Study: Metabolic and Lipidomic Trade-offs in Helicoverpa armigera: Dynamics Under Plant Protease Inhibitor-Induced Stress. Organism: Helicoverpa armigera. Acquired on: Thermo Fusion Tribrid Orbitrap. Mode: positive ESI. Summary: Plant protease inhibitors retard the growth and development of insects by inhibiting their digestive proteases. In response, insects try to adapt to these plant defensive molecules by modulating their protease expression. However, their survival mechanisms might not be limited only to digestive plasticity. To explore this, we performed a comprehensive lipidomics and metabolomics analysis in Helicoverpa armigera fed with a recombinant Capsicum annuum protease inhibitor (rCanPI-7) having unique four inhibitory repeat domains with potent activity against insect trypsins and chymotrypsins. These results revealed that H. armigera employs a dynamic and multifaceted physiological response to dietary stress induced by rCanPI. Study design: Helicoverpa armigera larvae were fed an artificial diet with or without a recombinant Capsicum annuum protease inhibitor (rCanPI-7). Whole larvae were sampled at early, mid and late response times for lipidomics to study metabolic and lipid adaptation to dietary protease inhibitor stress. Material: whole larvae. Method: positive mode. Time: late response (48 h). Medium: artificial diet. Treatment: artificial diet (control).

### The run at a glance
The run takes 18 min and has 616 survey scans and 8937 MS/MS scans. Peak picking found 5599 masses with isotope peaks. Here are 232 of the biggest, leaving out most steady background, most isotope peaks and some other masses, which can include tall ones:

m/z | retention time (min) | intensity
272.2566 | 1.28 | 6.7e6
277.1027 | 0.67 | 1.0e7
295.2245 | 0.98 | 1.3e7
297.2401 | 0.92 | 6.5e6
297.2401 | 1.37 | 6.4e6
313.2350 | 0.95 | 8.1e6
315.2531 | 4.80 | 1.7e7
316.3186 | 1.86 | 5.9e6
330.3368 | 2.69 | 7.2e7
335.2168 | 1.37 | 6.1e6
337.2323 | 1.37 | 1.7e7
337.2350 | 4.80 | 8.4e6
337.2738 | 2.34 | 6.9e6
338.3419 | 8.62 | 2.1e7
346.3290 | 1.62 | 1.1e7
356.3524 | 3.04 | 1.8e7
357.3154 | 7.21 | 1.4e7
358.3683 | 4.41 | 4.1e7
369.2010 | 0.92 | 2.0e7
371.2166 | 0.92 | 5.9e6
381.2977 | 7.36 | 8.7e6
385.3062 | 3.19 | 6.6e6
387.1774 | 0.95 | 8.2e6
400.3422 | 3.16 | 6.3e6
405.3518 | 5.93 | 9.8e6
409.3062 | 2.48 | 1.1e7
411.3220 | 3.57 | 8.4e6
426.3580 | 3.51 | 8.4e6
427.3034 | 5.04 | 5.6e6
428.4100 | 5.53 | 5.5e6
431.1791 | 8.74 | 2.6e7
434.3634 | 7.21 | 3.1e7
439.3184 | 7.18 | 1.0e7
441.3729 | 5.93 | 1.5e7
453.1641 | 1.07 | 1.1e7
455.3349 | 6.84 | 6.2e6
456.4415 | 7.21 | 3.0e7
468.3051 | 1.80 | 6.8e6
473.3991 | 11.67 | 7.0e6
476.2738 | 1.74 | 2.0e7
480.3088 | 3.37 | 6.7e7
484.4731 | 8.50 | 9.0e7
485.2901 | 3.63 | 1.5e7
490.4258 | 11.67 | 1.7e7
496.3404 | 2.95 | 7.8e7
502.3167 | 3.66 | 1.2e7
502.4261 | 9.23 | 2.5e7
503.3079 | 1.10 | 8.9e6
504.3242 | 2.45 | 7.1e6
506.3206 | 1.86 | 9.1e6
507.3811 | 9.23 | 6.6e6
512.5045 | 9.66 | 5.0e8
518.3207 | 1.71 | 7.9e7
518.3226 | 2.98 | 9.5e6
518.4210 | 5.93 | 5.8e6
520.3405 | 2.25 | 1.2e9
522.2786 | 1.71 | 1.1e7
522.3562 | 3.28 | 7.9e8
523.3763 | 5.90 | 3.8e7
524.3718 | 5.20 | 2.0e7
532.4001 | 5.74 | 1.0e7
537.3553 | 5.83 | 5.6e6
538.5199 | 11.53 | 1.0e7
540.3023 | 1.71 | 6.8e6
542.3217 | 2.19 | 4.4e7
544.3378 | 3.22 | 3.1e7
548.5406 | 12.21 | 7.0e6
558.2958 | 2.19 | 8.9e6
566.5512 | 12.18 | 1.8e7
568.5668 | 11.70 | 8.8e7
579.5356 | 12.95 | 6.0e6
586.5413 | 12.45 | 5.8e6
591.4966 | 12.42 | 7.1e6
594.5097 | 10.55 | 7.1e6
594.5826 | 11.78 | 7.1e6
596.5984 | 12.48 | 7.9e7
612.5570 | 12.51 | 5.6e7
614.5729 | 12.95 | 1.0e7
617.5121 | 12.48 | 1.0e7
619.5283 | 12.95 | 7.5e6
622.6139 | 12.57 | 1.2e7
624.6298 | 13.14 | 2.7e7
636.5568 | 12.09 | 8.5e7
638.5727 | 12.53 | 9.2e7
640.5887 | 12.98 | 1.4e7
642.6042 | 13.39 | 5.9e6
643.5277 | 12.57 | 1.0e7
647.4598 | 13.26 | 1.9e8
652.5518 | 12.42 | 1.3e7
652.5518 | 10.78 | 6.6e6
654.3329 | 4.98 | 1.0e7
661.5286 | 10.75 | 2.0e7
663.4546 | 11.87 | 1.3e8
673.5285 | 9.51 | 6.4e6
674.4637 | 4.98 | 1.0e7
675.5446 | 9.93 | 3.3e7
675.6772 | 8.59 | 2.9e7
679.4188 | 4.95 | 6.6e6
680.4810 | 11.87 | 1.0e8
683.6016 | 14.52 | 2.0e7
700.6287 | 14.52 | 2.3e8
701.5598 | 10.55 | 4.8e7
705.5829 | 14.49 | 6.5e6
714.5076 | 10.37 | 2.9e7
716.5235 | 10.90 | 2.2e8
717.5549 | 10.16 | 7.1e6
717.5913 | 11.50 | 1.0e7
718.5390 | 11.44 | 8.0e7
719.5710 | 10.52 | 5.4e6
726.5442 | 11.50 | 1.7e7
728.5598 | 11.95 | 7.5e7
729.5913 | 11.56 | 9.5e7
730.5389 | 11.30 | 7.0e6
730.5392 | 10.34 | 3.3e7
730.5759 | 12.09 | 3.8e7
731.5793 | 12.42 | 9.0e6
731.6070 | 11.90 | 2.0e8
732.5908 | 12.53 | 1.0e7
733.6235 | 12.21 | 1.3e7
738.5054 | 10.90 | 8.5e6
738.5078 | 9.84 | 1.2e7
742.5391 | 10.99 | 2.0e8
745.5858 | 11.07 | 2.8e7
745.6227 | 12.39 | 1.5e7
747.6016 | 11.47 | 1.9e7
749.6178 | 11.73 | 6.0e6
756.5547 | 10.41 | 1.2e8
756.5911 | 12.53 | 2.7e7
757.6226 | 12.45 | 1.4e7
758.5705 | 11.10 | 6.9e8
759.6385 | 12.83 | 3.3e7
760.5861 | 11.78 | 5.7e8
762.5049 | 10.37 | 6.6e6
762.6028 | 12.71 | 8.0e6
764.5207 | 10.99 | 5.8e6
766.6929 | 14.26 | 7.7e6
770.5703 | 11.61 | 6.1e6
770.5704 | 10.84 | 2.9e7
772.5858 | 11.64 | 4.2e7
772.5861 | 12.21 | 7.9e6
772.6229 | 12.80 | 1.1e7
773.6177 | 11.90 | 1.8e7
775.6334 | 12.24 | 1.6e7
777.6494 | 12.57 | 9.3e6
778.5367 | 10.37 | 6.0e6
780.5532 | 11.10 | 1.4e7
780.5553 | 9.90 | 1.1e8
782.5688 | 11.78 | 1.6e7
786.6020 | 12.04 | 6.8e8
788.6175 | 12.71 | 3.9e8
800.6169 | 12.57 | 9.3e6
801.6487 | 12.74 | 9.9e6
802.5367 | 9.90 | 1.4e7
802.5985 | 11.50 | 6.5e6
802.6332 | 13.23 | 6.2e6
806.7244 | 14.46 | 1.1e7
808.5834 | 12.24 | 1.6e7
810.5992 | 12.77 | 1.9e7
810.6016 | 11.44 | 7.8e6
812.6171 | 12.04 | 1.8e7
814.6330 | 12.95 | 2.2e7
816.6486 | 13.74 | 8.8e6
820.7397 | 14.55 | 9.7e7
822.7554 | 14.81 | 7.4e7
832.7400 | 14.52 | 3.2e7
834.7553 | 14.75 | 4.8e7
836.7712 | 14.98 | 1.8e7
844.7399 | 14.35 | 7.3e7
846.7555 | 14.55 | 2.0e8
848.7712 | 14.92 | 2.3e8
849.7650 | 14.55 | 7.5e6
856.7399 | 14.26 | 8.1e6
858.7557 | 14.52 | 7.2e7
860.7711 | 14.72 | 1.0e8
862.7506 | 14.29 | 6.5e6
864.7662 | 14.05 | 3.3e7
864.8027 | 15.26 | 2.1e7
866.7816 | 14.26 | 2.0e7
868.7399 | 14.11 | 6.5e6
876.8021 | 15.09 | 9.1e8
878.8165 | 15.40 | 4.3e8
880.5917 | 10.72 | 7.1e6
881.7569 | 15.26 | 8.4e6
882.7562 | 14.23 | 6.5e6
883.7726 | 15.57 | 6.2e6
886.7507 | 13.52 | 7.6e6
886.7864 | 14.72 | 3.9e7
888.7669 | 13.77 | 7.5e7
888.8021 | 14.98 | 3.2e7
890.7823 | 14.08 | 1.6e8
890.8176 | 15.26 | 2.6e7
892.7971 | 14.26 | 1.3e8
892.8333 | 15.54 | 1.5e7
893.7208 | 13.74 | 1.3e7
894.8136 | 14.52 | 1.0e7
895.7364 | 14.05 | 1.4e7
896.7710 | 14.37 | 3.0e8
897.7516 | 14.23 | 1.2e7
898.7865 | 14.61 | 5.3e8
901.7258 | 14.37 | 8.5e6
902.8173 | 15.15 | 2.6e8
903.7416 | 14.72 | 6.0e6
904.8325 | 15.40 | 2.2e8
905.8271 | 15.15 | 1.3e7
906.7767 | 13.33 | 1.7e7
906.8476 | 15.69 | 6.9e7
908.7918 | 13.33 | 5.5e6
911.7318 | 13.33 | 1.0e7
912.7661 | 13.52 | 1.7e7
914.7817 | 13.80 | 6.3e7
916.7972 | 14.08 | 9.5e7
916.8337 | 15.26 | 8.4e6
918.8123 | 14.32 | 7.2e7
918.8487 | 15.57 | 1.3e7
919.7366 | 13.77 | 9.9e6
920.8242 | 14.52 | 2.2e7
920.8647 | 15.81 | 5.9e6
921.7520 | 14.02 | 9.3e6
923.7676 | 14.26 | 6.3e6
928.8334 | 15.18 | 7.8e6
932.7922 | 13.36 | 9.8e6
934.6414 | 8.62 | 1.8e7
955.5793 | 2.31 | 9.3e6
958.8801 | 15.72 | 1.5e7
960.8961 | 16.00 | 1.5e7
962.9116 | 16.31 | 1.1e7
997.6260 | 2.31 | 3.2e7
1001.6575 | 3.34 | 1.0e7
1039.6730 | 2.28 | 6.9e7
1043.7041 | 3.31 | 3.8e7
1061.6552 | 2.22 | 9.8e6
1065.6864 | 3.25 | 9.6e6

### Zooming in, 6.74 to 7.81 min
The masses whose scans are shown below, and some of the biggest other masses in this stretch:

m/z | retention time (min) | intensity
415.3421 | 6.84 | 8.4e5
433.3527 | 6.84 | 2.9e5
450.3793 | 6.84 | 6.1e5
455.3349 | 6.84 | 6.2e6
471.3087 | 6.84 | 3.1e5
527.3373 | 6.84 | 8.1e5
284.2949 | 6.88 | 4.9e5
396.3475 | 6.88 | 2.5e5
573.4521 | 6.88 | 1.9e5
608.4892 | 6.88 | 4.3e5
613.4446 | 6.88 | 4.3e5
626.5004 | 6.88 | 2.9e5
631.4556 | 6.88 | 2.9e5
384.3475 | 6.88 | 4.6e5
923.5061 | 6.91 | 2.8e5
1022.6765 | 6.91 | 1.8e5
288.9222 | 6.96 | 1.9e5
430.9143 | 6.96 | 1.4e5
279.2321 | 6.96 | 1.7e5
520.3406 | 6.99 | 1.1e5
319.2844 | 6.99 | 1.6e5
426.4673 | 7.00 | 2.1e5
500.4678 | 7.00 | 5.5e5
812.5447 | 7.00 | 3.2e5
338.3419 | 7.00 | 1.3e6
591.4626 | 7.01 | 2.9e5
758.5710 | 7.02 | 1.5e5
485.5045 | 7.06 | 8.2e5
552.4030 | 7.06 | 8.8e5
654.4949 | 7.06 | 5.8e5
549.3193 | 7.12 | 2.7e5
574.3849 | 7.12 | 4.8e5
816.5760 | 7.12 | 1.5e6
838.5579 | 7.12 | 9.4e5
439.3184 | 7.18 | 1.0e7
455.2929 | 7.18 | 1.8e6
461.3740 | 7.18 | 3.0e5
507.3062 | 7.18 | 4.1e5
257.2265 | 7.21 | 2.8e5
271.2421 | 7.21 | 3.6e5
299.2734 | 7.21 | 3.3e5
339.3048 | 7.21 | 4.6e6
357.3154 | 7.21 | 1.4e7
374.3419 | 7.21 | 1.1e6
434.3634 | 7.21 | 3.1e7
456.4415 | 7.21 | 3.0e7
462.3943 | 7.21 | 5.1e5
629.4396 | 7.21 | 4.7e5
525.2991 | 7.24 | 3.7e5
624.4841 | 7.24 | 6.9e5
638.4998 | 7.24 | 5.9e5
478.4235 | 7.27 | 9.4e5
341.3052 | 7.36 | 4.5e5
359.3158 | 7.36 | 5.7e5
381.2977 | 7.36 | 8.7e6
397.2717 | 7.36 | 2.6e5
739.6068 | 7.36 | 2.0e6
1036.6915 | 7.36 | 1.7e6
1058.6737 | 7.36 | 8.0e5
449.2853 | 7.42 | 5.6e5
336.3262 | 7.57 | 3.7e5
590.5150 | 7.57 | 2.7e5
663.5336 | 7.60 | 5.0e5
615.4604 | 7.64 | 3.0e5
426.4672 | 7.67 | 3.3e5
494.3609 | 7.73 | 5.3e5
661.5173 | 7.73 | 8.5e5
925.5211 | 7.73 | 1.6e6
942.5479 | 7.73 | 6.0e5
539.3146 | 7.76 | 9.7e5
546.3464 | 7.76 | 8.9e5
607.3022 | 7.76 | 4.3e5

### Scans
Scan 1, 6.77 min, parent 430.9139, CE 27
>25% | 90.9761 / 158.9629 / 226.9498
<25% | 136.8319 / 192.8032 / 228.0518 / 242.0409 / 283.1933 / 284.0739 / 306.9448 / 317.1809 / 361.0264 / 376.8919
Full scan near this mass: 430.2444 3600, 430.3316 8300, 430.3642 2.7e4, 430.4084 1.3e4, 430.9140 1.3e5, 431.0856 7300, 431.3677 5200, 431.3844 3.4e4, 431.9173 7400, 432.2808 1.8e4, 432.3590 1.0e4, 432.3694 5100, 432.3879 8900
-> Reads as salt cluster ion.

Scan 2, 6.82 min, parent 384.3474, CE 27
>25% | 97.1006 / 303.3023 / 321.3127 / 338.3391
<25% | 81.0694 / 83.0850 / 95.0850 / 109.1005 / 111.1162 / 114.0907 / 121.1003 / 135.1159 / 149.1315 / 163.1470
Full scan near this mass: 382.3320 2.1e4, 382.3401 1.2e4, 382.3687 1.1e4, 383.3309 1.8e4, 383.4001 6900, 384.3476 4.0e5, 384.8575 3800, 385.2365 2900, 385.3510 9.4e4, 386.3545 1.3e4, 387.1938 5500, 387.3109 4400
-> C23H46NO3+; most likely C23H45NO3 as [M+H]+. No structure assigned.
Annotated peaks: 81.0694 = C6H9+ | 83.0850 = C6H11+ | 95.0850 = C7H11+ | 97.1006 = C7H13+ | 109.1005 = C8H13+ | 111.1162 = C8H15+ | 114.0907 = C6H12NO+ | 121.1003 = C9H13+ | 135.1159 = C10H15+ | 149.1315 = C11H17+ | 163.1470 = C12H19+ | 303.3023 = C22H39+ | 321.3127 = C22H41O+ (CH5NO2 lost) | 338.3391 = C22H44NO+ (CH2O2 lost)
Possible structures for C23H45NO3 [M+H]+ (probability): 23-amino-23-oxotricosanoic acid, NC(=O)CCCCCCCCCCCCCCCCCCCCCC(=O)O (0.13) | none of these (0.87)

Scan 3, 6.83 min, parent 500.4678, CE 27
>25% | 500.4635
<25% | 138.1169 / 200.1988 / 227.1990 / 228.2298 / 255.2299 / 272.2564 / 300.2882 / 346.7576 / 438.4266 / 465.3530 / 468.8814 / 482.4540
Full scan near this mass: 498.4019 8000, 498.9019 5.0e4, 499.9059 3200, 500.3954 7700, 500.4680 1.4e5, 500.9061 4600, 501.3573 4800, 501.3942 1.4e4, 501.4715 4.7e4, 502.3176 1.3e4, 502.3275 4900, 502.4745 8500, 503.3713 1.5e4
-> Tentative composition C30H62NO4+.
Annotated peaks: 200.1988 = C12H26NO+ | 227.1990 = C14H27O2+ | 255.2299 = C16H31O2+ | 272.2564 = C16H34NO2+ | 300.2882 = C18H38NO2+ | 438.4266 = C28H56NO2+ (C2H6O2 lost) | 482.4540 = C30H60NO3+ (H2O lost) | 500.4635 = C30H62NO4+ precursor

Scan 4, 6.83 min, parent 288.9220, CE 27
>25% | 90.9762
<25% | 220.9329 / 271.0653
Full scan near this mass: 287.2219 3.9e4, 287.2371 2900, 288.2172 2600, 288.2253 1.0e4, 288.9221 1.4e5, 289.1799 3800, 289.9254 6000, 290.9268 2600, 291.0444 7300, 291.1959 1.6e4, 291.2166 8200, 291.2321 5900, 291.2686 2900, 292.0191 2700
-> Reads as inorganic or metal-containing ion.

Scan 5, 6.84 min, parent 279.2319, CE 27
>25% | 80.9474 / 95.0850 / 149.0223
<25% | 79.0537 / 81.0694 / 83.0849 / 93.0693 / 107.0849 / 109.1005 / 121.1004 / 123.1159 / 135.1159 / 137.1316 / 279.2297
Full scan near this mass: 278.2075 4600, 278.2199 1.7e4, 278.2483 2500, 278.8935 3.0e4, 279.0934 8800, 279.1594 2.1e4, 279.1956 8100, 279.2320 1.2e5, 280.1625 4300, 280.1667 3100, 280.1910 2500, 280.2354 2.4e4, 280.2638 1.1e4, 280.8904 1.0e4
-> Ion formula C18H31O2+; adduct and structure open. Some main peaks are unassigned, so the spectrum may be mixed.

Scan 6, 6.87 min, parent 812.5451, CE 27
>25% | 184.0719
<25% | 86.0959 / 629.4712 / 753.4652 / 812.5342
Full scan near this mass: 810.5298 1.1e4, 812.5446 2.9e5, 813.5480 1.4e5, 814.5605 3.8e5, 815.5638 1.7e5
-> Tentatively CCCCCC=CCC1OC1CCCCCCCC(=O)OC(COC(=O)CCCCCCCCc1oc(CCC)c(C)c1C)COP(=O)([O-])OCC[N+](C)(C)C or a related isomer (C44H78NO10P, [M+H]+).
Annotated peaks: 86.0959 = C5H12N+ | 184.0719 = C5H15NO4P+ | 629.4712 = C32H70O9P+ | 812.5342 = C44H79NO10P+ precursor

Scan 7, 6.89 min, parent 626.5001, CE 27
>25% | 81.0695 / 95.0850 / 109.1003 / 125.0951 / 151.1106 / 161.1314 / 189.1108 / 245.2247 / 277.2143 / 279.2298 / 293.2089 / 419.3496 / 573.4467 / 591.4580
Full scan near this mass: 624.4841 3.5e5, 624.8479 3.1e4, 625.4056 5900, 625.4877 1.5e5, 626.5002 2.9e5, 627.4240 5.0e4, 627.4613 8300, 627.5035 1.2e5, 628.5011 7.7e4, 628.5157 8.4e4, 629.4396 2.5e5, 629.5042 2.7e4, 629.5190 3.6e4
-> Tentative composition C36H68NO7+.
Annotated peaks: 81.0695 = C6H9+ | 95.0850 = C7H11+ | 109.1003 = C8H13+ | 125.0951 = C8H13O+ | 151.1106 = C10H15O+ | 161.1314 = C12H17+ | 189.1108 = C9H17O4+ | 245.2247 = C18H29+ | 277.2143 = C18H29O2+ | 279.2298 = C18H31O2+ | 293.2089 = C18H29O3+ | 419.3496 = C27H47O3+ | 573.4467 = C36H61O5+ (2 H2O + NH3 lost) | 591.4580 = C36H63O6+ (H2O + NH3 lost)

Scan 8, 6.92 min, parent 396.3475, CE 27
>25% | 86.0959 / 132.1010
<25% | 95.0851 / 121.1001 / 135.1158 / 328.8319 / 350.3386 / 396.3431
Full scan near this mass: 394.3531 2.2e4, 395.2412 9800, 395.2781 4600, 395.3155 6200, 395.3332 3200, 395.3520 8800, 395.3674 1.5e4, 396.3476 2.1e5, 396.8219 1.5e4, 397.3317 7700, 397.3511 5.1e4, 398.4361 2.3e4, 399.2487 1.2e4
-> C24H46NO3+; most likely C24H45NO3 as [M+H]+. No structure assigned.
Annotated peaks: 86.0959 = C5H12N+ | 132.1010 = C6H14NO2+ | 396.3431 = C24H46NO3+ precursor

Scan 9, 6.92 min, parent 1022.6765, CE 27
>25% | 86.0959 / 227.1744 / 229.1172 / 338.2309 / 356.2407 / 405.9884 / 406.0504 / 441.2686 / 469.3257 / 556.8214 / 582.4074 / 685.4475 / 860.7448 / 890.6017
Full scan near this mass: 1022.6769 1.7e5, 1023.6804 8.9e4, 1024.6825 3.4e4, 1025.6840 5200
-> C52H92N7O13+; most likely C52H91N7O13 as [M+H]+. No structure assigned.
Annotated peaks: 86.0959 = C5H12N+ | 227.1744 = C12H23N2O2+ | 229.1172 = C10H17N2O4+ | 356.2407 = C19H34NO5+
Possible structures for C52H91N7O13 [M+H]+ (probability): Surfactin B, CC(C)CCCCCCCCC1CC(=O)NC(CCC(=O)O)C(=O)NC(CC(C)C)C(=O)NC(CC(C)C)C(=O)NC(C(C)C)C(=O)NC(CC(=O)O)C(=O)NC(CC(C)C)C(=O)NC(CC(C)C)C(=O)O1 (0.20) | Surfactin, CCCCCCCCCCCC1CC(=O)NC(CCC(=O)O)C(=O)NC(CC(C)C)C(=O)NC(CC(C)C)C(=O)NC(C(C)C)C(=O)NC(CC(=O)O)C(=O)NC(CC(C)C)C(=O)NC(CC(C)C)C(=O)O1 (0.17) | CCC(C)CCCCCCCC1CC(=O)NC(CCC(=O)O)C(=O)NC(CC(C)C)C(=O)NC(CC(C)C)C(=O)NC(C(C)C)C(=O)NC(CC(=O)O)C(=O)NC(CC(C)C)C(=O)NC(CC(C)C)C(=O)O1 (0.05) | CC(C)CCCCCCCCCC1CC(=O)NC(CC(=O)O)C(=O)NC(CC(C)C)C(=O)NC(CC(C)C)C(=O)NC(C(C)C)C(=O)NC(C(C)C)C(=O)NC(CCC(=O)O)C(=O)NC(CC(C)C)C(=O)O1 (0.04) | CCC(C)C1NC(=O)C(CC(C)C)NC(=O)C(CC(=O)O)NC(=O)C(C(C)C)NC(=O)C(CC(C)C)NC(=O)C(CC(C)C)NC(=O)C(CCC(=O)O)NC(=O)CC(CCCCCCCCC(C)C)OC1=O (0.04) | none of these (0.50)

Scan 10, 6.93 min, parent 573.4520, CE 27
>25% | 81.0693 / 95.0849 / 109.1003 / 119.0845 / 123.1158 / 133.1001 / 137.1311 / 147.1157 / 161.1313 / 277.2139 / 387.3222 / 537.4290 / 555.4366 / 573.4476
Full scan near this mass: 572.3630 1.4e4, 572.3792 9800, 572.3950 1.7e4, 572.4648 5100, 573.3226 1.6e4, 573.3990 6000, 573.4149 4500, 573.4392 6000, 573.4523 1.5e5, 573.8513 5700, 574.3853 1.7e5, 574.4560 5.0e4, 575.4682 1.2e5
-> Tentative composition C36H61O5+. This scan alone may not settle the call.
Annotated peaks: 81.0693 = C6H9+ | 95.0849 = C7H11+ | 109.1003 = C8H13+ | 119.0845 = C9H11+ | 123.1158 = C9H15+ | 133.1001 = C10H13+ | 137.1311 = C10H17+ | 147.1157 = C11H15+ | 161.1313 = C12H17+ | 277.2139 = C18H29O2+ | 387.3222 = C26H43O2+ | 537.4290 = C36H57O3+ (2 H2O lost) | 555.4366 = C36H59O4+ (H2O lost) | 573.4476 = C36H61O5+ precursor

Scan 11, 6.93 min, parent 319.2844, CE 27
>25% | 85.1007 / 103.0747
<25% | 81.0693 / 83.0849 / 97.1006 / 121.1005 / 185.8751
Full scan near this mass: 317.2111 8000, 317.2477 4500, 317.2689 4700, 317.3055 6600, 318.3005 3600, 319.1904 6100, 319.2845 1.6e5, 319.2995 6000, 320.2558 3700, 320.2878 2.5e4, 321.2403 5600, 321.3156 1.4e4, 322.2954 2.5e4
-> C18H39O4+; most likely C18H38O4 as [M+H]+. No structure assigned. Class: Organooxygen compounds.
Annotated peaks: 81.0693 = C6H9+ | 83.0849 = C6H11+ | 85.1007 = C6H13+ | 97.1006 = C7H13+ | 103.0747 = C5H11O2+ | 121.1005 = C9H13+
Possible structures for C18H38O4 [M+H]+ (probability): 1-[2-[2-(2-methoxyethoxy)ethoxy]ethoxy]undecane, CCCCCCCCCCCOCCOCCOCCOC (0.11) | none of these (0.89)

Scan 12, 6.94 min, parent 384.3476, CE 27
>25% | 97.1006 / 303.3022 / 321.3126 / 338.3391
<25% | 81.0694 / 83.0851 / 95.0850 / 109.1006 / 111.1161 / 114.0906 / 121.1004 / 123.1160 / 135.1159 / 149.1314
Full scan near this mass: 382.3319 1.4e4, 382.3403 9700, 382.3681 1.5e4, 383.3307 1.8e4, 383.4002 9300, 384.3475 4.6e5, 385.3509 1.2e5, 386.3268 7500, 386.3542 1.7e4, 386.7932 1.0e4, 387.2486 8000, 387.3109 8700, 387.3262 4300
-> C23H46NO3+; most likely C23H45NO3 as [M+H]+. No structure assigned.
Annotated peaks: 81.0694 = C6H9+ | 83.0851 = C6H11+ | 95.0850 = C7H11+ | 97.1006 = C7H13+ | 109.1006 = C8H13+ | 111.1161 = C8H15+ | 114.0906 = C6H12NO+ | 121.1004 = C9H13+ | 123.1160 = C9H15+ | 135.1159 = C10H15+ | 149.1314 = C11H17+ | 303.3022 = C22H39+ | 321.3126 = C22H41O+ (CH5NO2 lost) | 338.3391 = C22H44NO+ (CH2O2 lost)
Possible structures for C23H45NO3 [M+H]+ (probability): 23-amino-23-oxotricosanoic acid, NC(=O)CCCCCCCCCCCCCCCCCCCCCC(=O)O (0.13) | none of these (0.87)

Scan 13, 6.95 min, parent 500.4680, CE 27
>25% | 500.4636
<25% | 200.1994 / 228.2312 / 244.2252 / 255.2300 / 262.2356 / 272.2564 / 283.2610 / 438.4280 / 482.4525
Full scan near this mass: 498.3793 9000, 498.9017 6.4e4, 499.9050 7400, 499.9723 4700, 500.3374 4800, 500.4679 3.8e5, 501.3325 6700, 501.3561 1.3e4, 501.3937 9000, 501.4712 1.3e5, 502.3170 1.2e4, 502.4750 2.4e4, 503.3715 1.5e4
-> C30H62NO4+; most likely C30H61NO4 as [M+H]+. No structure assigned.
Annotated peaks: 200.1994 = C12H26NO+ | 228.2312 = C14H30NO+ | 244.2252 = C14H30NO2+ | 255.2300 = C16H31O2+ | 262.2356 = C14H32NO3+ | 272.2564 = C16H34NO2+ | 283.2610 = C18H35O2+ | 438.4280 = C28H56NO2+ (C2H6O2 lost) | 482.4525 = C30H60NO3+ (H2O lost) | 500.4636 = C30H62NO4+ precursor
Possible structures for C30H61NO4 [M+H]+ (probability): CCCCCCCCCCCCCCCC(=O)OCCN(CCCCCCCC)CCOCCO (in silico) (0.20) | none of these (0.80)

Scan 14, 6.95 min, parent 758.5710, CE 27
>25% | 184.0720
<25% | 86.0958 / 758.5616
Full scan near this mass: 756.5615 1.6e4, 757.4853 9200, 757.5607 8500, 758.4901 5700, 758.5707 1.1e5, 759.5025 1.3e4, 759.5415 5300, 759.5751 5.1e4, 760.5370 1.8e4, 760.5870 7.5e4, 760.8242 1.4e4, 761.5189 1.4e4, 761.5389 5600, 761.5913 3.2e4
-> Fragments are those of a phosphatidylcholine. Mass fits PC 34:2, C42H80NO8P, as [M+H]+.
Annotated peaks: 184.0720 = C5H15NO4P+ | 758.5616 = C42H81NO8P+ precursor

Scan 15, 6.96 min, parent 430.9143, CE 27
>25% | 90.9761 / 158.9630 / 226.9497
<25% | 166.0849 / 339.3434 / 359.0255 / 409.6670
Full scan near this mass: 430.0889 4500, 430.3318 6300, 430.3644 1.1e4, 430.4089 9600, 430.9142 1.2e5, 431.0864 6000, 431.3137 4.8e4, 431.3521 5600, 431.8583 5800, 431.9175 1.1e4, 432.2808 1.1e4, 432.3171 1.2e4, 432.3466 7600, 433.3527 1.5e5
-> Reads as salt cluster ion.

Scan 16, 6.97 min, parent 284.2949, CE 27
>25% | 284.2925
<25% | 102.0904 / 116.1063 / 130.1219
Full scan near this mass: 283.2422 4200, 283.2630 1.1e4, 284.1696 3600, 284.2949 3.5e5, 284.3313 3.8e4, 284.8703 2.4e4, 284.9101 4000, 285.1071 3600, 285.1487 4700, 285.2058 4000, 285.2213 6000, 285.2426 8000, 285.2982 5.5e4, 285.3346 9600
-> C18H38NO+; most likely C18H37NO as [M+H]+. No structure assigned.
Annotated peaks: 102.0904 = C5H12NO+ | 116.1063 = C6H14NO+ | 130.1219 = C7H16NO+ | 284.2925 = C18H38NO+ precursor
Possible structures for C18H37NO [M+H]+ (probability): N,N-dimethylhexadecanamide, CCCCCCCCCCCCCCCC(=O)N(C)C (0.13) | Dodecanamide, N-hexyl-, CCCCCCCCCCCC(=O)NCCCCCC (0.04) | N-butyltetradecanamide, CCCCCCCCCCCCCC(=O)NCCCC (0.03) | N-methylheptadecanamide, CCCCCCCCCCCCCCCCC(=O)NC (0.03) | none of these (0.77)

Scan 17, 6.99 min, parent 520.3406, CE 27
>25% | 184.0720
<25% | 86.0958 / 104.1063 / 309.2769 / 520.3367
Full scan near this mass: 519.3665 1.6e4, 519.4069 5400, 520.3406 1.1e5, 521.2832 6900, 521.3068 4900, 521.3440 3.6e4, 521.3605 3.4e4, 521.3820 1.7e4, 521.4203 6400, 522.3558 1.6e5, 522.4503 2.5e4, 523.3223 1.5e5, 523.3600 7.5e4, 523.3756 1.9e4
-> Lipid: LPC 18:2 (C26H50NO7P, [M+H]+).
Annotated peaks: 104.1063 = C5H14NO+ | 184.0720 = C5H15NO4P+ | 520.3367 = C26H51NO7P+ precursor

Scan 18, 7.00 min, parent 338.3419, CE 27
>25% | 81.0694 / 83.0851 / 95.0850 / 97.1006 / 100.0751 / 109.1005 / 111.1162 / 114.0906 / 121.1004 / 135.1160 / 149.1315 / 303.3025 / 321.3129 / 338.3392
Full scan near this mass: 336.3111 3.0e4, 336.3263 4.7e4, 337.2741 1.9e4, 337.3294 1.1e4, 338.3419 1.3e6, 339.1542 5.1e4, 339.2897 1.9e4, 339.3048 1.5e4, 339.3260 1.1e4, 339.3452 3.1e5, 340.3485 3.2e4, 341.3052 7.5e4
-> Ion formula C22H44NO+; adduct and structure open. May be an in-source fragment.
Annotated peaks: 81.0694 = C6H9+ | 83.0851 = C6H11+ | 95.0850 = C7H11+ | 97.1006 = C7H13+ | 100.0751 = C5H10NO+ | 109.1005 = C8H13+ | 111.1162 = C8H15+ | 114.0906 = C6H12NO+ | 121.1004 = C9H13+ | 135.1160 = C10H15+ | 149.1315 = C11H17+ | 303.3025 = C22H39+ (H2O + NH3 lost) | 321.3129 = C22H41O+ (NH3 lost) | 338.3392 = C22H44NO+ precursor

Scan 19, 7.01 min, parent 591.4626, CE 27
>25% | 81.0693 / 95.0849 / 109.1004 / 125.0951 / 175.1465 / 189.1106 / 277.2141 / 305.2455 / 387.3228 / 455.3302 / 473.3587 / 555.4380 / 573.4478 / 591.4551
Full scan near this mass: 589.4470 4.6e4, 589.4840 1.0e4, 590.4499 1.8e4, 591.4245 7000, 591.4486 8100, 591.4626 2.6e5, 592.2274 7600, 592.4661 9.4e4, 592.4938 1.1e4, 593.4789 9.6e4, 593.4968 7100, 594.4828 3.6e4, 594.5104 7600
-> Tentative composition C36H63O6+.
Annotated peaks: 81.0693 = C6H9+ | 95.0849 = C7H11+ | 109.1004 = C8H13+ | 125.0951 = C8H13O+ | 175.1465 = C13H19+ | 189.1106 = C9H17O4+ | 277.2141 = C18H29O2+ | 305.2455 = C20H33O2+ | 387.3228 = C26H43O2+ | 473.3587 = C30H49O4+ | 555.4380 = C36H59O4+ (2 H2O lost) | 573.4478 = C36H61O5+ (H2O lost) | 591.4551 = C36H63O6+ precursor

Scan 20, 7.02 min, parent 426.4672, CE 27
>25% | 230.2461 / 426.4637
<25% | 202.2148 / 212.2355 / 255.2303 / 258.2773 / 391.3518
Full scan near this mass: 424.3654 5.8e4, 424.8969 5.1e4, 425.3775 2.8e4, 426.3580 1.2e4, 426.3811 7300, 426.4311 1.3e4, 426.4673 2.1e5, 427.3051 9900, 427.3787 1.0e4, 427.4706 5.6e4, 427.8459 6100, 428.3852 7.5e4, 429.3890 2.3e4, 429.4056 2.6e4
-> Ion formula C28H60NO+; adduct and structure open.
Annotated peaks: 230.2461 = C14H32NO+ | 258.2773 = C16H36NO+ | 426.4637 = C28H60NO+ precursor

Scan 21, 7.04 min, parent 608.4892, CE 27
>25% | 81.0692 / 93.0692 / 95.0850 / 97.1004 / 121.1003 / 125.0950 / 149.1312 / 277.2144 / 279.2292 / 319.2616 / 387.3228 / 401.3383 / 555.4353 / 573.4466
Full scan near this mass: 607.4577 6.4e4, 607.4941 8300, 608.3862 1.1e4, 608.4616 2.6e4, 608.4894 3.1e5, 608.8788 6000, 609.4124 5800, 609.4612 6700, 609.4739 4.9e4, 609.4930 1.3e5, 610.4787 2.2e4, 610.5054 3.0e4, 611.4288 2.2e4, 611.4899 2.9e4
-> Tentative composition C36H66NO6+. Another ion of the same compound would help confirm this.
Annotated peaks: 81.0692 = C6H9+ | 93.0692 = C7H9+ | 95.0850 = C7H11+ | 97.1004 = C7H13+ | 121.1003 = C9H13+ | 125.0950 = C8H13O+ | 149.1312 = C11H17+ | 277.2144 = C18H29O2+ | 279.2292 = C18H31O2+ | 319.2616 = C21H35O2+ | 387.3228 = C26H43O2+ | 401.3383 = C27H45O2+ | 555.4353 = C36H59O4+ (2 H2O + NH3 lost) | 573.4466 = C36H61O5+ (H2O + NH3 lost)

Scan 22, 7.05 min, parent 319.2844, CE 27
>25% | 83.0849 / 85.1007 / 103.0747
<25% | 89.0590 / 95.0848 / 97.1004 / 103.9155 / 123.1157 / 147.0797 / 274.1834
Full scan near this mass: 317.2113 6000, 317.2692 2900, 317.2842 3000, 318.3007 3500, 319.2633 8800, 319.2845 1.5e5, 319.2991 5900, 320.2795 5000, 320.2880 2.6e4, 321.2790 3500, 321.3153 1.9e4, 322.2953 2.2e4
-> C18H39O4+; most likely C18H38O4 as [M+H]+. No structure assigned.
Annotated peaks: 83.0849 = C6H11+ | 85.1007 = C6H13+ | 95.0848 = C7H11+ | 97.1004 = C7H13+ | 103.0747 = C5H11O2+ | 123.1157 = C9H15+
Possible structures for C18H38O4 [M+H]+ (probability): 1-[2-[2-(2-methoxyethoxy)ethoxy]ethoxy]undecane, CCCCCCCCCCCOCCOCCOCCOC (0.11) | none of these (0.89)

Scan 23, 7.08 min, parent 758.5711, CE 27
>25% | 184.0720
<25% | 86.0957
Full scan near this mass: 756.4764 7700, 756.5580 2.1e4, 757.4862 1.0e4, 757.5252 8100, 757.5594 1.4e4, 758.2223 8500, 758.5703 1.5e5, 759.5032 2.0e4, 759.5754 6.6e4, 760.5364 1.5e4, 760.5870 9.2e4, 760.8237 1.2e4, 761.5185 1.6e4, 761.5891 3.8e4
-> Level 3: PC 34:2 | C42H80NO8P | [M+H]+. Sum composition; the individual chains are not resolved.
Annotated peaks: 184.0720 = C5H15NO4P+

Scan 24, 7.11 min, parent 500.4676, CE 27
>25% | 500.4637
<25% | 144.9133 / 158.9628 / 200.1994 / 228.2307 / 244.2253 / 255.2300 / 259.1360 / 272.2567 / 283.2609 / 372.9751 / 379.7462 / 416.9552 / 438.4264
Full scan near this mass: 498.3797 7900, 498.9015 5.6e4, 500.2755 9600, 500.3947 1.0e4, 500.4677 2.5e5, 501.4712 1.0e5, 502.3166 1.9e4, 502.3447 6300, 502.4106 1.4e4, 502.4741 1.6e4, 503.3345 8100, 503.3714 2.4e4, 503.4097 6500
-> Tentative composition C30H62NO4+.
Annotated peaks: 200.1994 = C12H26NO+ | 244.2253 = C14H30NO2+ | 255.2300 = C16H31O2+ | 272.2567 = C16H34NO2+ | 283.2609 = C18H35O2+ | 438.4264 = C28H56NO2+ (C2H6O2 lost) | 500.4637 = C30H62NO4+ precursor

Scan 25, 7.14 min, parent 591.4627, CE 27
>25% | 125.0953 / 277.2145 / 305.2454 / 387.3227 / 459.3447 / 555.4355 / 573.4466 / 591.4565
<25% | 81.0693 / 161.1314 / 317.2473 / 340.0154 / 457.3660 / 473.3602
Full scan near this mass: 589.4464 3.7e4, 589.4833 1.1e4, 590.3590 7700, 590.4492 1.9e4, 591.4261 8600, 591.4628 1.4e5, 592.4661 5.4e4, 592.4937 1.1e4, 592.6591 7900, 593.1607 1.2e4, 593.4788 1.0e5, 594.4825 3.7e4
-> Tentative composition C36H63O6+.
Annotated peaks: 81.0693 = C6H9+ | 125.0953 = C8H13O+ | 161.1314 = C12H17+ | 277.2145 = C18H29O2+ | 305.2454 = C20H33O2+ | 387.3227 = C26H43O2+ | 457.3660 = C30H49O3+ | 459.3447 = C29H47O4+ | 473.3602 = C30H49O4+ | 555.4355 = C36H59O4+ (2 H2O lost) | 573.4466 = C36H61O5+ (H2O lost) | 591.4565 = C36H63O6+ precursor

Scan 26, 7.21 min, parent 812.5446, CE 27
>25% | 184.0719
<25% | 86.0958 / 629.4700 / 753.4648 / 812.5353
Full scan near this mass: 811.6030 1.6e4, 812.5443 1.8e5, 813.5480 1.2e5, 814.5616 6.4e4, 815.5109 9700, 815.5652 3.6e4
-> Ion formula C44H79NO10P+; adduct and structure open. Class: Glycerophospholipids.
Annotated peaks: 86.0958 = C5H12N+ | 184.0719 = C5H15NO4P+ | 629.4700 = C32H70O9P+ | 753.4648 = C41H70O10P+ (C3H9N lost) | 812.5353 = C44H79NO10P+ precursor

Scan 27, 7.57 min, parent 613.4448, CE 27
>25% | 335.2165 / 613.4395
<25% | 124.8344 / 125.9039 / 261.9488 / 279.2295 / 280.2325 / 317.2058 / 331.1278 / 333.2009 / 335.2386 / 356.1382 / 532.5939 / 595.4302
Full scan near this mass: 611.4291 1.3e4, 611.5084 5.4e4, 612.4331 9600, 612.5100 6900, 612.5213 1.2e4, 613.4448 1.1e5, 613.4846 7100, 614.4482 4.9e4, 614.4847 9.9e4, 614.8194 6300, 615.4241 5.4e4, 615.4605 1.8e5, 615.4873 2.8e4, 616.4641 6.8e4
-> Tentative composition C36H62NaO6+.
Annotated peaks: 279.2295 = C18H31O2+ | 317.2058 = C18H30NaO3+ | 333.2009 = C18H30NaO4+ | 335.2165 = C18H32NaO4+ | 595.4302 = C36H60NaO5+ (H2O lost) | 613.4395 = C36H62NaO6+ precursor

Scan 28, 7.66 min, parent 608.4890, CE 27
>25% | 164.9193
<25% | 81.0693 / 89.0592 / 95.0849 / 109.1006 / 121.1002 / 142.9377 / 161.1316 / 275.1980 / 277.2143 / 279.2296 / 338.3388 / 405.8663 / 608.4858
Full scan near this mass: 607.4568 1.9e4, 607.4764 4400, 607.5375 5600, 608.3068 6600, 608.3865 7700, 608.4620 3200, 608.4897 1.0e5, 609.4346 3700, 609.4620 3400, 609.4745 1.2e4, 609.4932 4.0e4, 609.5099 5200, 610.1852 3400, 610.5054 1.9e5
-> Tentative composition C36H66NO6+. This scan alone may not settle the call. Some main peaks are unassigned, so the spectrum may be mixed.

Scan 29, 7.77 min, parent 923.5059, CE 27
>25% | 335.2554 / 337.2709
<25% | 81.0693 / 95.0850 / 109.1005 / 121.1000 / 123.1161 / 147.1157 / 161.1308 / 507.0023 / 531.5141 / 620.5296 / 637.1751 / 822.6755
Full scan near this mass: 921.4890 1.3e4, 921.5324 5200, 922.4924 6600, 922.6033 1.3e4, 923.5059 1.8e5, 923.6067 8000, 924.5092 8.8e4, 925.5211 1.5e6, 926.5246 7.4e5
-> C45H81O15P2+; most likely C45H80O15P2 as [M+H]+. No structure assigned. Class: Glycerophospholipids.
Annotated peaks: 81.0693 = C6H9+ | 95.0850 = C7H11+ | 109.1005 = C8H13+ | 121.1000 = C9H13+ | 123.1161 = C9H15+ | 147.1157 = C11H15+ | 161.1308 = C12H17+ | 335.2554 = C21H35O3+ | 337.2709 = C21H37O3+

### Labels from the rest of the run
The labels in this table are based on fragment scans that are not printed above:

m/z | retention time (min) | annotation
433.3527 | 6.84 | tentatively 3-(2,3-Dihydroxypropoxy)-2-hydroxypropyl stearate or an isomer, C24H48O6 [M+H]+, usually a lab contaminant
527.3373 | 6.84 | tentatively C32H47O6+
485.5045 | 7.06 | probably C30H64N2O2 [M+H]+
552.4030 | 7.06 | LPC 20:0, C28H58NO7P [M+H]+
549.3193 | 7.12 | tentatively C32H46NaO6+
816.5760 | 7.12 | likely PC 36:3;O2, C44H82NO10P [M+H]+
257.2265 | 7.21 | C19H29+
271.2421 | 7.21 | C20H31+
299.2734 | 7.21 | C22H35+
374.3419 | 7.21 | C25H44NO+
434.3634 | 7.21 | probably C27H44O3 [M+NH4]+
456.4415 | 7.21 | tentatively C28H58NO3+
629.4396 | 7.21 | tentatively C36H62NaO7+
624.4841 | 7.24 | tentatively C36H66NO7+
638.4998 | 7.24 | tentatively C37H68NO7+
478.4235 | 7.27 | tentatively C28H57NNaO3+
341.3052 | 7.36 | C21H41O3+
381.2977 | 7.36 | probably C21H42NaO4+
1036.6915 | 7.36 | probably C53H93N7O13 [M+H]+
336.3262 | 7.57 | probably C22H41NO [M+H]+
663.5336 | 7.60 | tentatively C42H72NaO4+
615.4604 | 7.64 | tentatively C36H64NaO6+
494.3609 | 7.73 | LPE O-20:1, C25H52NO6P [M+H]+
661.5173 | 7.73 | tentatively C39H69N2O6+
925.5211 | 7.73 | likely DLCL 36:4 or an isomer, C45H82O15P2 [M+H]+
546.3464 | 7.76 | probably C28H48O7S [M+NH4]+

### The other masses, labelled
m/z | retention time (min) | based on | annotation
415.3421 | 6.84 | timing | probably [M+H-H2O]+ of the molecule that gives 433.3527 (C24H48O6), usually a lab contaminant
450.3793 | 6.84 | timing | probably [M+NH4]+ of the molecule that gives 433.3527 (C24H48O6), usually a lab contaminant
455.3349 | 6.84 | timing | probably [M+Na]+ of the molecule that gives 433.3527 (C24H48O6), usually a lab contaminant
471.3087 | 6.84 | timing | probably [M+K]+ of the molecule that gives 433.3527 (C24H48O6), usually a lab contaminant
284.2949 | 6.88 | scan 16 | probably C18H37NO [M+H]+
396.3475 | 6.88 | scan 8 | probably C24H45NO3 [M+H]+
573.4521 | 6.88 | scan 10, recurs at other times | tentatively C36H61O5+ (perhaps background, or a peak's tail)
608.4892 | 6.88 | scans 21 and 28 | tentatively C36H66NO6+
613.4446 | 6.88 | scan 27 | tentatively C36H62NaO6+
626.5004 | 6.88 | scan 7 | tentatively C36H68NO7+
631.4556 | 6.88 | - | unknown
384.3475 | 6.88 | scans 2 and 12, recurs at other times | probably C23H45NO3 [M+H]+ (perhaps background, or a peak's tail)
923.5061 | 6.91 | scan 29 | probably C45H80O15P2 [M+H]+
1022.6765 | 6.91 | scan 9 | probably C52H91N7O13 [M+H]+
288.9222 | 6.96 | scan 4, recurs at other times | probably an inorganic or metal-containing ion (perhaps background, or a peak's tail)
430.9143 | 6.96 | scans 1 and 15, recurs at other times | probably a salt cluster ion (perhaps background, or a peak's tail)
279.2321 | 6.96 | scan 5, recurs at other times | probably C18H31O2+ (the spectrum may be mixed) (perhaps background, or a peak's tail)
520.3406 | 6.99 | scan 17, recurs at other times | LPC 18:2, C26H50NO7P [M+H]+ (perhaps background, or a peak's tail)
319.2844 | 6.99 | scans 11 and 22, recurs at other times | probably C18H38O4 [M+H]+ (perhaps background, or a peak's tail)
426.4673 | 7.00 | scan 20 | C28H60NO+
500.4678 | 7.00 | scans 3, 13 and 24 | probably C30H61NO4 [M+H]+
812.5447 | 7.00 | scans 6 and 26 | tentatively CCCCCC=CCC1OC1CCCCCCCC(=O)OC(COC(=O)CCCCCCCCc1oc(CCC)c(C)c1C)COP(=O)([O-])OCC[N+](C)(C)C or an isomer, C44H78NO10P [M+H]+
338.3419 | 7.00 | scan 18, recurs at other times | C22H44NO+ (perhaps background, or a peak's tail)
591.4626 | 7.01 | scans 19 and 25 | tentatively C36H63O6+
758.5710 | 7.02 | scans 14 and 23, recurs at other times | PC 34:2, C42H80NO8P [M+H]+ (perhaps background, or a peak's tail)
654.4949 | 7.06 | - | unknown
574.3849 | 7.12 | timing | probably [M+Na]+ of the molecule that gives 552.4030 (LPC 20:0)
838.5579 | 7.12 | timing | probably [M+Na]+ of the molecule that gives 816.5760 (likely PC 36:3;O2)
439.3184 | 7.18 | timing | probably [M+Na]+ of the molecule that gives 434.3634 (C27H44O3)
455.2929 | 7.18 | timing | probably [M+K]+ of the molecule that gives 434.3634 (C27H44O3)
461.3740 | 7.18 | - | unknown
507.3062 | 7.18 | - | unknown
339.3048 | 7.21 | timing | probably [M+H-H2O]+ of the molecule that gives 374.3419 (C25H40O)
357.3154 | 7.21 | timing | probably [M+H]+ of the molecule that gives 374.3419 (C25H40O)
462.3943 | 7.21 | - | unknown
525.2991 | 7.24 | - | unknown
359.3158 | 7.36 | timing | probably [M+H]+ of the molecule that gives 381.2977 (C21H42O4)
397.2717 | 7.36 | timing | probably [M+K]+ of the molecule that gives 381.2977 (C21H42O4)
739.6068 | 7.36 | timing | probably [2M+Na]+ of the molecule that gives 381.2977 (C21H42O4)
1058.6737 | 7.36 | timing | probably [M+Na]+ of the molecule that gives 1036.6915 (C53H93N7O13)
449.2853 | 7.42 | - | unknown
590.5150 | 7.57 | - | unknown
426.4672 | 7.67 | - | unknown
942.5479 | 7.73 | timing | probably [M+NH4]+ of the molecule that gives 925.5211 (likely DLCL 36:4 or an isomer)
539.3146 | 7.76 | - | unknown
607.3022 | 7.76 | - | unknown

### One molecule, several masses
- At 6.84 min, 5 masses probably come from one molecule, tentatively 3-(2,3-Dihydroxypropoxy)-2-hydroxypropyl stearate or an isomer (C24H48O6), usually a lab contaminant: 433.3527 [M+H]+, 455.3349 [M+Na]+, 450.3793 [M+NH4]+, 471.3087 [M+K]+ and 415.3421 [M+H-H2O]+.
- At 7.06 min, 2 masses probably come from one molecule, LPC 20:0 (C28H58NO7P): 552.4030 [M+H]+ and 574.3849 [M+Na]+.
- At 7.12 min, 2 masses probably come from one molecule, likely PC 36:3;O2 (C44H82NO10P): 816.5760 [M+H]+ and 838.5579 [M+Na]+.
- At 7.21 min, 3 masses probably come from one molecule, C27H44O3: 434.3634 [M+NH4]+, 439.3184 [M+Na]+ and 455.2929 [M+K]+.
- At 7.21 min, 3 masses probably come from one molecule, C25H40O: 374.3419 [M+NH4]+, 357.3154 [M+H]+ and 339.3048 [M+H-H2O]+.
- At 7.36 min, 2 masses probably come from one molecule, C53H93N7O13: 1036.6915 [M+H]+ and 1058.6737 [M+Na]+.
- At 7.36 min, 4 masses probably come from one molecule, C21H42O4: 381.2977 [M+Na]+, 359.3158 [M+H]+, 397.2717 [M+K]+ and 739.6068 [2M+Na]+.
- At 7.73 min, 2 masses probably come from one molecule, likely DLCL 36:4 or an isomer (C45H82O15P2): 925.5211 [M+H]+ and 942.5479 [M+NH4]+.